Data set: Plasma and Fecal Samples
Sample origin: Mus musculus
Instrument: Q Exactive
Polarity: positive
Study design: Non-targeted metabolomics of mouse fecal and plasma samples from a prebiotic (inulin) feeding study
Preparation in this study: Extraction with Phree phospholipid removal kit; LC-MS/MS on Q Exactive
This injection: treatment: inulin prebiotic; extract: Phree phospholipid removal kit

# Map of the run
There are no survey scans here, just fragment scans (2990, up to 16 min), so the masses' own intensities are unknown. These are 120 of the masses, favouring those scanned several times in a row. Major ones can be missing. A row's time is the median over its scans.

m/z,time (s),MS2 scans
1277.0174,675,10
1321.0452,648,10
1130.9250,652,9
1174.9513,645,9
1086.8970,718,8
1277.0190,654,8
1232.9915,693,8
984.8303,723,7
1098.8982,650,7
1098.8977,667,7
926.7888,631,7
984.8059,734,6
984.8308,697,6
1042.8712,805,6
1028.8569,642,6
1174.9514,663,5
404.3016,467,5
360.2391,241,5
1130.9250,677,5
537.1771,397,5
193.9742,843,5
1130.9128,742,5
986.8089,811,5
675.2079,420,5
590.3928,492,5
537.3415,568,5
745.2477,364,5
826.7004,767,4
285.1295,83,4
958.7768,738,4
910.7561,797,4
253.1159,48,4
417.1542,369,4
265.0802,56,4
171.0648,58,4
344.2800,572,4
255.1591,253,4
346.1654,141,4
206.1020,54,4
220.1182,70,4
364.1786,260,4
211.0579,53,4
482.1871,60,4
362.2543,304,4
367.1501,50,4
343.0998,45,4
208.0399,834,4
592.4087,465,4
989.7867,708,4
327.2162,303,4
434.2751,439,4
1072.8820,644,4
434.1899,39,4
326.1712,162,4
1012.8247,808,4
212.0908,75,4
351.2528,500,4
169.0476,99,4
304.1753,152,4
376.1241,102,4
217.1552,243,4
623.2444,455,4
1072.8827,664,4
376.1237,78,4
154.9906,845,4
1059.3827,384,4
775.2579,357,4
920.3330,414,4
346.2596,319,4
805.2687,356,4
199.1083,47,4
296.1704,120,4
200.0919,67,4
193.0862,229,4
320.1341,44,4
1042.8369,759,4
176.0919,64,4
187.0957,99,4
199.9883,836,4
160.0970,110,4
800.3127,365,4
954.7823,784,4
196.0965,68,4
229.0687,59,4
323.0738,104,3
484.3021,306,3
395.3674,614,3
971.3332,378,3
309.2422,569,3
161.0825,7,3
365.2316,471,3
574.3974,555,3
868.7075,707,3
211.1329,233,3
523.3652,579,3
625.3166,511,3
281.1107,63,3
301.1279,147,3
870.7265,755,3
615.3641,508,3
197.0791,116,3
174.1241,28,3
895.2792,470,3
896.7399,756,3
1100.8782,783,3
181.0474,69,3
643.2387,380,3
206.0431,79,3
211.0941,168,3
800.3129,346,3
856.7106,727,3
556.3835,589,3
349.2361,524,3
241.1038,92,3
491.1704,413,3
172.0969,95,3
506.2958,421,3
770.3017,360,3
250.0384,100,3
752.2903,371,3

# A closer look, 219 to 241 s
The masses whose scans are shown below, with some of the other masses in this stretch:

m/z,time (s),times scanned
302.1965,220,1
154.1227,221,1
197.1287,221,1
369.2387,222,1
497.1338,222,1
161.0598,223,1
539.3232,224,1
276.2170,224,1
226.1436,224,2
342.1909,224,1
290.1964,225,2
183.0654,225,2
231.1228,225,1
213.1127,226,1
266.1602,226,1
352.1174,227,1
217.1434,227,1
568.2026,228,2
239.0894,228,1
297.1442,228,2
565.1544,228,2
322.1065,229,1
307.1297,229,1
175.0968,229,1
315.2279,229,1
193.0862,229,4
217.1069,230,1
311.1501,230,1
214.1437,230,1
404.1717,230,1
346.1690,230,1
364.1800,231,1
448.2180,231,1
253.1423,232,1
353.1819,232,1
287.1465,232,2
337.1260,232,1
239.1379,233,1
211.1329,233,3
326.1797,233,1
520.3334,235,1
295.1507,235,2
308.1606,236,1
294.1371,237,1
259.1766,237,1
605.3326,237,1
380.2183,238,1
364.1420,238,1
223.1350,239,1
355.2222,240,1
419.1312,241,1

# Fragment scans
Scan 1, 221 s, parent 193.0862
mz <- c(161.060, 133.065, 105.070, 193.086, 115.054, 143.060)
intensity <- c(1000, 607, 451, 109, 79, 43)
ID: Composition C11H13O3+; not identified further. (p = 1.00). Likely class: Phenols.
Annotated peaks:
- 105.070 C8H9+ loss of C3H4O3
- 115.054 C9H7+ loss of C2H6O3
- 133.065 C9H9O+ loss of C2H4O2
- 161.060 C10H9O2+ loss of CH4O
- 193.086 C11H13O3+ precursor

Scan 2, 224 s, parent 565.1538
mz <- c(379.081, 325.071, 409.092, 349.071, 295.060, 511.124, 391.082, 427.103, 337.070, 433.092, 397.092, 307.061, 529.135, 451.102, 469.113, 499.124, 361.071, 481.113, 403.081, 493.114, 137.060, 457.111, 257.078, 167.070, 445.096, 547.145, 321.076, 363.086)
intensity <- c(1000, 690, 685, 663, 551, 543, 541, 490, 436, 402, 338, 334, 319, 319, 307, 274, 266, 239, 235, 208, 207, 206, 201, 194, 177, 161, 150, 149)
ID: C26H28O14, seen as [M+H]+. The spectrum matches Isoschaftoside, O=c1cc(-c2ccc(O)cc2)oc2c(C3OC(CO)C(O)C(O)C3O)c(O)c(C3OCC(O)C(O)C3O)c(O)c12 (MSI level 2). The spectrum does not separate it from Schaftoside (O=c1cc(-c2ccc(O)cc2)oc2c(C3OCC(O)C(O)C3O)c(O)c(C3OC(CO)C(O)C(O)C3O)c(O)c12). (Phenylpropanoids and polyketides > Flavonoids).
Annotated peaks:
- 295.060 C17H11O5+
- 307.061 C18H11O5+
- 325.071 C18H13O6+
- 337.070 C19H13O6+
- 397.092 C21H17O8+
- 403.081 C23H15O7+
- 427.103 C22H19O9+
- 433.092 C24H17O8+
- 469.113 C24H21O10+
- 481.113 C25H21O10+
- 493.114 C26H21O10+
- 499.124 C25H23O11+
- 511.124 C26H23O11+ loss of 3 H2O
- 529.135 C26H25O12+ loss of 2 H2O

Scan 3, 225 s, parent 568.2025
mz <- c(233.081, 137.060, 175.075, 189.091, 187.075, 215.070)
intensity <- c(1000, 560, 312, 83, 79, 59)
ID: Ion C26H34NO13+, likely [M+NH4]+ of C26H30O13; structure open. (p = 0.99).
Annotated peaks:
- 137.060 C8H9O2+
- 175.075 C11H11O2+
- 187.075 C12H11O2+
- 189.091 C12H13O2+
- 215.070 C13H11O3+
- 233.081 C13H13O4+

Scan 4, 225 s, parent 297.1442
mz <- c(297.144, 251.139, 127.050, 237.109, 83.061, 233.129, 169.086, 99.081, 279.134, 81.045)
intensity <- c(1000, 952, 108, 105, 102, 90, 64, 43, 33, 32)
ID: Ion C14H21N2O5+, likely [M+H]+ of C14H20N2O5; structure open. (p = 0.86). Likely class: Carboxylic acids and derivatives.
Annotated peaks:
- 83.061 C4H7N2+
- 99.081 C6H11O+
- 127.050 C5H7N2O2+
- 169.086 C9H13O3+
- 233.129 C13H17N2O2+ loss of CH2O2 + H2O
- 251.139 C13H19N2O3+ loss of CH2O2
- 297.144 C14H21N2O5+ precursor

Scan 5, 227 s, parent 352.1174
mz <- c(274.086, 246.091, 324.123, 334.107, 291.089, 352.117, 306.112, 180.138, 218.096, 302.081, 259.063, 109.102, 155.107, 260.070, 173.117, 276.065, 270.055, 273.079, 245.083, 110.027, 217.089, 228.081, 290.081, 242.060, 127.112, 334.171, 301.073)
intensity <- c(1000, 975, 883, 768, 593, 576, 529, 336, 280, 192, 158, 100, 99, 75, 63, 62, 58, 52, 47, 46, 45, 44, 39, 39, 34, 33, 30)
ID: Ion C20H18NO5+, likely [M+H]+ of C20H17NO5; structure open. (p = 0.99).
Annotated peaks:
- 218.096 C16H12N+
- 228.081 C17H10N+
- 246.091 C17H12NO+
- 259.063 C17H9NO2+•
- 260.070 C17H10NO2+ loss of C3H8O3
- 274.086 C18H12NO2+ loss of C2H6O3
- 276.065 C17H10NO3+ loss of C3H8O2
- 291.089 C18H13NO3+•
- 302.081 C19H12NO3+
- 306.112 C19H16NO3+ loss of CH2O2
- 324.123 C19H18NO4+ loss of CO
- 334.107 C20H16NO4+ loss of H2O
- 352.117 C20H18NO5+ precursor

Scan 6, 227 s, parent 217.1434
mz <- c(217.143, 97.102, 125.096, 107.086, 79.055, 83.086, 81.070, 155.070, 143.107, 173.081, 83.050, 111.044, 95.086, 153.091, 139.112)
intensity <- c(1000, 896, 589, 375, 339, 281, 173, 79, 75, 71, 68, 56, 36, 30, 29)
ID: A weak lead: MG 8:0;O, C11H22O5, [M+H-H2O]+. (p = 0.69).
Annotated peaks:
- 79.055 C6H7+
- 81.070 C6H9+
- 83.050 C5H7O+
- 83.086 C6H11+
- 95.086 C7H11+
- 97.102 C7H13+
- 107.086 C8H11+
- 111.044 C6H7O2+
- 125.096 C8H13O+ loss of C3H8O3
- 143.107 C8H15O2+ loss of C3H6O2
- 155.070 C8H11O3+
- 173.081 C8H13O4+ loss of C3H8
- 217.143 C11H21O4+ precursor

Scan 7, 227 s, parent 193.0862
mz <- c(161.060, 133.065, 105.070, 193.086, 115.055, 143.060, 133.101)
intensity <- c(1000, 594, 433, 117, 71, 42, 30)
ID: Composition C11H13O3+; not identified further. (p = 1.00). Likely class: Phenols.
Annotated peaks:
- 105.070 C8H9+ loss of C3H4O3
- 115.055 C9H7+ loss of C2H6O3
- 133.065 C9H9O+ loss of C2H4O2
- 161.060 C10H9O2+ loss of CH4O
- 193.086 C11H13O3+ precursor

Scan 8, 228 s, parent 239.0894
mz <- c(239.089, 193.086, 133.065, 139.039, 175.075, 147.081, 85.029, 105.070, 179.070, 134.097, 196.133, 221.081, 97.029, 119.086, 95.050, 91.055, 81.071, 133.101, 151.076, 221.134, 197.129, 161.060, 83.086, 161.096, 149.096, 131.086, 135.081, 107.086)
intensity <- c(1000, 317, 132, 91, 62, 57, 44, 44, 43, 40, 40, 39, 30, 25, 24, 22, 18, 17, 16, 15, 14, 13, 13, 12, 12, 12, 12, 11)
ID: Tentative composition C10H16NaO5+. Another ion of the same compound would help confirm this.

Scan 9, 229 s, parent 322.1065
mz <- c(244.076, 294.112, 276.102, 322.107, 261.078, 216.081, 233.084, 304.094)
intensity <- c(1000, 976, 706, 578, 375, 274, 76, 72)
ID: Mass differences fit CO to 294.112, CH2O2 to 276.102. Tentative formulas, best first: C19H16NO4+, score 0.80; C11H20N3O6S+, score 0.08. If right, neutral C19H15NO4, [M+H]+. Under C19H16NO4+: assigned ions: 294.112 C18H16NO3+, 276.102 C18H14NO2+, 244.076 C17H10NO+, 216.081 C16H10N+. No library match.

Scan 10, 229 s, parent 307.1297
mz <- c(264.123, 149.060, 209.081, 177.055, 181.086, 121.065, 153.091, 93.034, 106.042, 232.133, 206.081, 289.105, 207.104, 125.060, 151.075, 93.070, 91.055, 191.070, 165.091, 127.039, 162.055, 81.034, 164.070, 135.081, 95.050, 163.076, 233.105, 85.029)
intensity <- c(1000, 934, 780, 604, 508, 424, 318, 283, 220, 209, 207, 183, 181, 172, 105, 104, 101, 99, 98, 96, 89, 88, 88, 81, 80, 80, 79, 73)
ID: Low-mass fragments fit 135.081 C9H11O+, 127.039 C6H7O3+, 125.060 C7H9O2+, 121.065 C8H9O+, 95.050 C6H7O+, 93.070 C7H9+, 93.034 C6H5O+, 91.055 C7H7+, 85.029 C4H5O2+, 81.034 C5H5O+. Tentative formulas, best first: C15H19N2O5+, score 0.22. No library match.

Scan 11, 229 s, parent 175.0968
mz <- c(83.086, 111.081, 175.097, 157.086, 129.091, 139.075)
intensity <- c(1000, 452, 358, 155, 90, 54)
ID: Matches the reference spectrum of Suberic acid. Formula C8H14O4, ion [M+H]+, structure O=C(O)CCCCCCC(=O)O. Shorthand FA 8:1;O2. Compound class: Fatty Acyls.
Annotated peaks:
- 83.086 C6H11+ loss of C2H4O4
- 111.081 C7H11O+ loss of CH2O2 + H2O
- 129.091 C7H13O2+ loss of CH2O2
- 139.075 C8H11O2+ loss of 2 H2O
- 157.086 C8H13O3+ loss of H2O
- 175.097 C8H15O4+ precursor

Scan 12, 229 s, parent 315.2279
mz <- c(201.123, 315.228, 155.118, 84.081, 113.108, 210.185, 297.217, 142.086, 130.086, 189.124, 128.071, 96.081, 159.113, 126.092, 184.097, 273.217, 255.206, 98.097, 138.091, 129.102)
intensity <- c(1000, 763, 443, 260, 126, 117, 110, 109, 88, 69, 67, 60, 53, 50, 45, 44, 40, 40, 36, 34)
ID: Ion C16H31N2O4+, likely [M+H]+ of C16H30N2O4; structure open. (p = 0.98). Likely class: Carboxylic acids and derivatives.
Chance of each structure for C16H30N2O4 [M+H]+:
- CCCCCC(=O)CCNCCCCC(NC(C)=O)C(=O)O (in silico): 15%
- something else: 85%
Annotated peaks:
- 84.081 C5H10N+
- 96.081 C6H10N+
- 98.097 C6H12N+
- 113.108 C6H13N2+
- 126.092 C7H12NO+
- 128.071 C6H10NO2+
- 130.086 C6H12NO2+
- 142.086 C7H12NO2+
- 155.118 C8H15N2O+
- 159.113 C7H15N2O2+
- 184.097 C9H14NO3+
- 189.124 C8H17N2O3+
- 201.123 C9H17N2O3+
- 210.185 C13H24NO+
- 255.206 C14H27N2O2+ loss of C2H4O2
- 273.217 C14H29N2O3+ loss of C2H2O
- 315.228 C16H31N2O4+ precursor

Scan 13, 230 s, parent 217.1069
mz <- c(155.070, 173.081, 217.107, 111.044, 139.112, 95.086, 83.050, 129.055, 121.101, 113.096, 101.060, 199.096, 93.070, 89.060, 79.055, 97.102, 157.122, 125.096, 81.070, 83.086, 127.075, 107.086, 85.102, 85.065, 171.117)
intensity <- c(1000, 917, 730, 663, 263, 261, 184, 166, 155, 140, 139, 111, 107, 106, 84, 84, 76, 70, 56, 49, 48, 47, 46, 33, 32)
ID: [M+H]+ of C10H16O5; best candidate, uncertain: Lactone G (AA-DEG), O=C1CCCCC(=O)OCCOCCO1. (p = 0.59).
Chance of each structure for C10H16O5 [M+H]+:
- Lactone G (AA-DEG), O=C1CCCCC(=O)OCCOCCO1: 59%
- something else: 41%
Annotated peaks:
- 79.055 C6H7+
- 81.070 C6H9+
- 83.050 C5H7O+
- 83.086 C6H11+
- 85.102 C6H13+
- 89.060 C4H9O2+
- 93.070 C7H9+
- 95.086 C7H11+
- 97.102 C7H13+
- 101.060 C5H9O2+
- 107.086 C8H11+
- 111.044 C6H7O2+
- 113.096 C7H13O+
- 121.101 C9H13+ loss of CH4O5
- 125.096 C8H13O+ loss of C2H4O4
- 127.075 C7H11O2+ loss of C3H6O3
- 129.055 C6H9O3+ loss of C4H8O2
- 139.112 C9H15O+ loss of CH2O4
- 155.070 C8H11O3+ loss of C2H6O2
- 173.081 C8H13O4+ loss of C2H4O
- 199.096 C10H15O4+ loss of H2O
- 217.107 C10H17O5+ precursor

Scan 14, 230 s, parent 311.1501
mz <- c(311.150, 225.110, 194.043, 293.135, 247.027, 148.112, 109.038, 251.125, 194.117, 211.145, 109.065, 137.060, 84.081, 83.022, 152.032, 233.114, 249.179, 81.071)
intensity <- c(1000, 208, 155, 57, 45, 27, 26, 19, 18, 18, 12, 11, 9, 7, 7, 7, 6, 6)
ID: Low-mass fragments fit 148.112 C10H14N+, 109.065 C7H9O+. No formula scored well. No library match.

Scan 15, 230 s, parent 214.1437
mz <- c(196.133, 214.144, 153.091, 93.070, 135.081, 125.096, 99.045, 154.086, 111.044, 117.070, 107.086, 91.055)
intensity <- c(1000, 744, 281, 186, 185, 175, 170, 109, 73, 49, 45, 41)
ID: Composition C11H20NO3+; not identified further. (p = 0.99).
Annotated peaks:
- 91.055 C7H7+
- 93.070 C7H9+
- 99.045 C5H7O2+
- 107.086 C8H11+
- 111.044 C6H7O2+
- 117.070 C9H9+
- 125.096 C8H13O+ loss of C3H7NO2
- 135.081 C9H11O+
- 153.091 C9H13O2+ loss of C2H7NO
- 154.086 C8H12NO2+ loss of C3H8O
- 196.133 C11H18NO2+ loss of H2O
- 214.144 C11H20NO3+ precursor

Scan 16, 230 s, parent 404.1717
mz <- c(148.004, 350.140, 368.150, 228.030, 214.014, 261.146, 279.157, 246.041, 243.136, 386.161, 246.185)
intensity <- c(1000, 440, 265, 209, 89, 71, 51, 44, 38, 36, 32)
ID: Mass differences fit 2 H2O to 368.150, 3 H2O to 350.140. Tentative formulas, best first: C16H31NNaO7S+, score 0.19. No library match.

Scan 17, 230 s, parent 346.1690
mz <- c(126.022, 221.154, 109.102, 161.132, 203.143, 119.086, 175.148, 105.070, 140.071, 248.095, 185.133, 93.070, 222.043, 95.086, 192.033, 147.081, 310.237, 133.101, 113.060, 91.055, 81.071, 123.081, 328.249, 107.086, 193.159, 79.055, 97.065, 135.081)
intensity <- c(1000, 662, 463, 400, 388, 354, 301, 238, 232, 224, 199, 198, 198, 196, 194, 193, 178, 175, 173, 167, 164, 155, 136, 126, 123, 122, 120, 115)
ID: A weak lead: FA 14:3;O amide of taurine, C16H27NO5S, [M+H]+. (p = 0.80).
Annotated peaks:
- 79.055 C6H7+
- 81.071 C6H9+
- 91.055 C7H7+
- 93.070 C7H9+
- 95.086 C7H11+
- 97.065 C6H9O+
- 105.070 C8H9+
- 107.086 C8H11+
- 109.102 C8H13+
- 113.060 C6H9O2+
- 119.086 C9H11+
- 123.081 C8H11O+
- 126.022 C2H8NO3S+
- 133.101 C10H13+
- 135.081 C9H11O+
- 140.071 C7H10NO2+
- 147.081 C10H11O+
- 161.132 C12H17+
- 175.148 C13H19+
- 185.133 C14H17+
- 192.033 C6H10NO4S+
- 193.159 C13H21O+
- 203.143 C14H19O+
- 221.154 C14H21O2+
- 222.043 C7H12NO5S+
- 248.095 C10H18NO4S+ loss of C6H10O

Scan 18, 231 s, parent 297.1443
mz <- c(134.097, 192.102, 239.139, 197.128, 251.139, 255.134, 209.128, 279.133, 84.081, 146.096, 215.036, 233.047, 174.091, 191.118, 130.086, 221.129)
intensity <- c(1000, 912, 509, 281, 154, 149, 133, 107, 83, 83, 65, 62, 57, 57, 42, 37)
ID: Ion C14H21N2O5+, likely [M+H]+ of C14H20N2O5; structure open. (p = 0.98). Likely class: Carboxylic acids and derivatives.
Chance of each structure for C14H20N2O5 [M+H]+:
- CC(=O)NC(CCCCn1cccc1C(=O)CO)C(=O)O (in silico): 11%
- CC(=O)NC(CCCCn1c(C=O)ccc1CO)C(=O)O (in silico): 3%
- something else: 86%
Annotated peaks:
- 84.081 C5H10N+
- 130.086 C6H12NO2+
- 134.097 C9H12N+
- 146.096 C10H12N+
- 174.091 C11H12NO+
- 191.118 C11H15N2O+
- 192.102 C11H14NO2+
- 197.128 C10H17N2O2+
- 209.128 C11H17N2O2+ loss of C3H4O3
- 239.139 C12H19N2O3+ loss of C2H2O2
- 251.139 C13H19N2O3+ loss of CH2O2
- 255.134 C12H19N2O4+ loss of C2H2O

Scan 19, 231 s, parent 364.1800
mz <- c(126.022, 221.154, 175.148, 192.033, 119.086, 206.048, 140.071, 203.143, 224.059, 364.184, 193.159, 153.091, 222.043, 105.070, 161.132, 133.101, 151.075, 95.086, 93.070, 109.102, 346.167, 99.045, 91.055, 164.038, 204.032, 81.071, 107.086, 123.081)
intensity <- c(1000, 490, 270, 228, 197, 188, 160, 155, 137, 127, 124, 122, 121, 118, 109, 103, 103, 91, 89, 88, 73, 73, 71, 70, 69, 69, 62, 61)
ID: Tentative composition C16H30NO6S+. Another ion of the same compound would help confirm this. (p = 0.63).
Annotated peaks:
- 81.071 C6H9+
- 91.055 C7H7+
- 93.070 C7H9+
- 95.086 C7H11+
- 99.045 C5H7O2+
- 105.070 C8H9+
- 107.086 C8H11+
- 109.102 C8H13+
- 119.086 C9H11+
- 123.081 C8H11O+
- 126.022 C2H8NO3S+
- 133.101 C10H13+
- 140.071 C7H10NO2+
- 151.075 C9H11O2+
- 153.091 C9H13O2+
- 161.132 C12H17+
- 164.038 C5H10NO3S+
- 175.148 C13H19+
- 192.033 C6H10NO4S+
- 193.159 C13H21O+
- 203.143 C14H19O+
- 204.032 C7H10NO4S+
- 206.048 C7H12NO4S+
- 221.154 C14H21O2+
- 222.043 C7H12NO5S+
- 224.059 C7H14NO5S+
- 364.184 C16H30NO6S+ precursor

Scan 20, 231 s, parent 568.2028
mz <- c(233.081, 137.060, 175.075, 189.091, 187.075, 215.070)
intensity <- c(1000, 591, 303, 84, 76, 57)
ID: Ion C26H34NO13+, likely [M+NH4]+ of C26H30O13; structure open. (p = 0.99).
Annotated peaks:
- 137.060 C8H9O2+
- 175.075 C11H11O2+
- 187.075 C12H11O2+
- 189.091 C12H13O2+
- 215.070 C13H11O3+
- 233.081 C13H13O4+

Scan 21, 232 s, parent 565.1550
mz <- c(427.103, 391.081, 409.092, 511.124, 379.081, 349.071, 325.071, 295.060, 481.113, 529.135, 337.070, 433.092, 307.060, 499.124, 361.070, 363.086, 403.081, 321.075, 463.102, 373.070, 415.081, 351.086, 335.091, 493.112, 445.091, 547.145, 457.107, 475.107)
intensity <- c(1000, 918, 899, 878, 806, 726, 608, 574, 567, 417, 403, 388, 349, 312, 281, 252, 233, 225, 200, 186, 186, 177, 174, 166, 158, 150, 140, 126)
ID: Isoschaftoside, C26H28O14, [M+H]+, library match (level 2). SMILES O=c1cc(-c2ccc(O)cc2)oc2c(C3OC(CO)C(O)C(O)C3O)c(O)c(C3OCC(O)C(O)C3O)c(O)c12 The isomer Schaftoside (O=c1cc(-c2ccc(O)cc2)oc2c(C3OCC(O)C(O)C3O)c(O)c(C3OC(CO)C(O)C(O)C3O)c(O)c12) fits about as well. Class: Phenylpropanoids and polyketides > Flavonoids.
Annotated peaks:
- 295.060 C17H11O5+
- 307.060 C18H11O5+
- 321.075 C19H13O5+
- 325.071 C18H13O6+
- 335.091 C20H15O5+
- 337.070 C19H13O6+
- 351.086 C20H15O6+
- 403.081 C23H15O7+
- 427.103 C22H19O9+
- 433.092 C24H17O8+
- 463.102 C25H19O9+
- 481.113 C25H21O10+
- 493.112 C26H21O10+
- 499.124 C25H23O11+
- 511.124 C26H23O11+ loss of 3 H2O
- 529.135 C26H25O12+ loss of 2 H2O
- 547.145 C26H27O13+ loss of H2O

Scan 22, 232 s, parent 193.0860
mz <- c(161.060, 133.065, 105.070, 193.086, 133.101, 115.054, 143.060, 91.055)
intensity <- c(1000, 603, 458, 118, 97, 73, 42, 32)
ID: Composition C11H13O3+; not identified further. (p = 1.00).
Annotated peaks:
- 105.070 C8H9+ loss of C3H4O3
- 115.054 C9H7+ loss of C2H6O3
- 133.065 C9H9O+ loss of C2H4O2
- 161.060 C10H9O2+ loss of CH4O
- 193.086 C11H13O3+ precursor

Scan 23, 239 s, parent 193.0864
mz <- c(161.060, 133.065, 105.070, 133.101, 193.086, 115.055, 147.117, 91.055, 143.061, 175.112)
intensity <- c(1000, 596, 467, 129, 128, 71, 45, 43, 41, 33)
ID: Composition C11H13O3+; not identified further. (p = 1.00).
Annotated peaks:
- 91.055 C7H7+
- 105.070 C8H9+ loss of C3H4O3
- 115.055 C9H7+ loss of C2H6O3
- 133.065 C9H9O+ loss of C2H4O2
- 161.060 C10H9O2+ loss of CH4O
- 193.086 C11H13O3+ precursor

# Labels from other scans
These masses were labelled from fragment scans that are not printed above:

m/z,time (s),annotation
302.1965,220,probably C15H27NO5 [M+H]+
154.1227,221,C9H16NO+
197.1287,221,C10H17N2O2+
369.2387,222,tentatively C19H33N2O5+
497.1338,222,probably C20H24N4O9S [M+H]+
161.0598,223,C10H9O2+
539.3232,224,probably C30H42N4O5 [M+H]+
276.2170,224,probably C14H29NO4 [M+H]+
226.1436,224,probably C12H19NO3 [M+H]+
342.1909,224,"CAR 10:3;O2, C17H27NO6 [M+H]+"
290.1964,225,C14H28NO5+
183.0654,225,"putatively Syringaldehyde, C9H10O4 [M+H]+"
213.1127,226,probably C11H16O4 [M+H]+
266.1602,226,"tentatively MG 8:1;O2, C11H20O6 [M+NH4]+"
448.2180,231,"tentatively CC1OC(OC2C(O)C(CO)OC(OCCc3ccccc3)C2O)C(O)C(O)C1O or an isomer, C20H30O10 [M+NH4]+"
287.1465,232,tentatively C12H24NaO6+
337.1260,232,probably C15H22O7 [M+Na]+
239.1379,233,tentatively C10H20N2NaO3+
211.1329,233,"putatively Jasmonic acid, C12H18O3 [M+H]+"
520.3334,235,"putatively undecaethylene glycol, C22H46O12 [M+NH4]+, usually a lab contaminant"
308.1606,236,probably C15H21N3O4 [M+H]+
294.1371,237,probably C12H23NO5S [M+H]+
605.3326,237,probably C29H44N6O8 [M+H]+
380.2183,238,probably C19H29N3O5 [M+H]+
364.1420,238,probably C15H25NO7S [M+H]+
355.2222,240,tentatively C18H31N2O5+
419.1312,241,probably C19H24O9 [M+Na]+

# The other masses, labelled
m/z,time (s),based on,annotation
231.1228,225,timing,probably [M+H-H2O]+ of the molecule that gives 266.1602 (tentatively MG 8:1;O2)
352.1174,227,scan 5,probably C20H17NO5 [M+H]+
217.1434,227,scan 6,"tentatively MG 8:0;O, C11H22O5 [M+H-H2O]+"
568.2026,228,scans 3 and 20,probably C26H30O13 [M+NH4]+
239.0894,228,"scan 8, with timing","probably [M+Na]+ of the molecule that gives 217.1069 (tentatively Lactone G (AA-DEG)), usually a lab contaminant"
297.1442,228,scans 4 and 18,probably C14H20N2O5 [M+H]+
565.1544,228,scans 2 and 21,"putatively Isoschaftoside or an isomer, C26H28O14 [M+H]+"
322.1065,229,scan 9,unlabelled
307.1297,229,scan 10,unlabelled
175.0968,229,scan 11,"putatively Suberic acid, C8H14O4 [M+H]+"
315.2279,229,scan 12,probably C16H30N2O4 [M+H]+
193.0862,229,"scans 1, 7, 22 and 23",C11H13O3+
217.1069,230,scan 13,"tentatively Lactone G (AA-DEG), C10H16O5 [M+H]+, usually a lab contaminant"
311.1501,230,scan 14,unlabelled
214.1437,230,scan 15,C11H20NO3+
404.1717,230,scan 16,unlabelled
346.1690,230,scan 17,"tentatively FA 14:3;O amide of taurine, C16H27NO5S [M+H]+"
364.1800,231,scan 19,tentatively C16H30NO6S+
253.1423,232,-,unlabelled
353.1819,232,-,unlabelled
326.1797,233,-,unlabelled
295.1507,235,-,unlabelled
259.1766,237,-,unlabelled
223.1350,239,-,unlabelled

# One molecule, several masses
- At 226 s, 2 masses probably come from one molecule, tentatively MG 8:1;O2 (C11H20O6): 266.1602 [M+NH4]+ and 231.1228 [M+H-H2O]+.
- At 230 s, 2 masses probably come from one molecule, tentatively Lactone G (AA-DEG) (C10H16O5), usually a lab contaminant: 217.1069 [M+H]+ and 239.0894 [M+Na]+.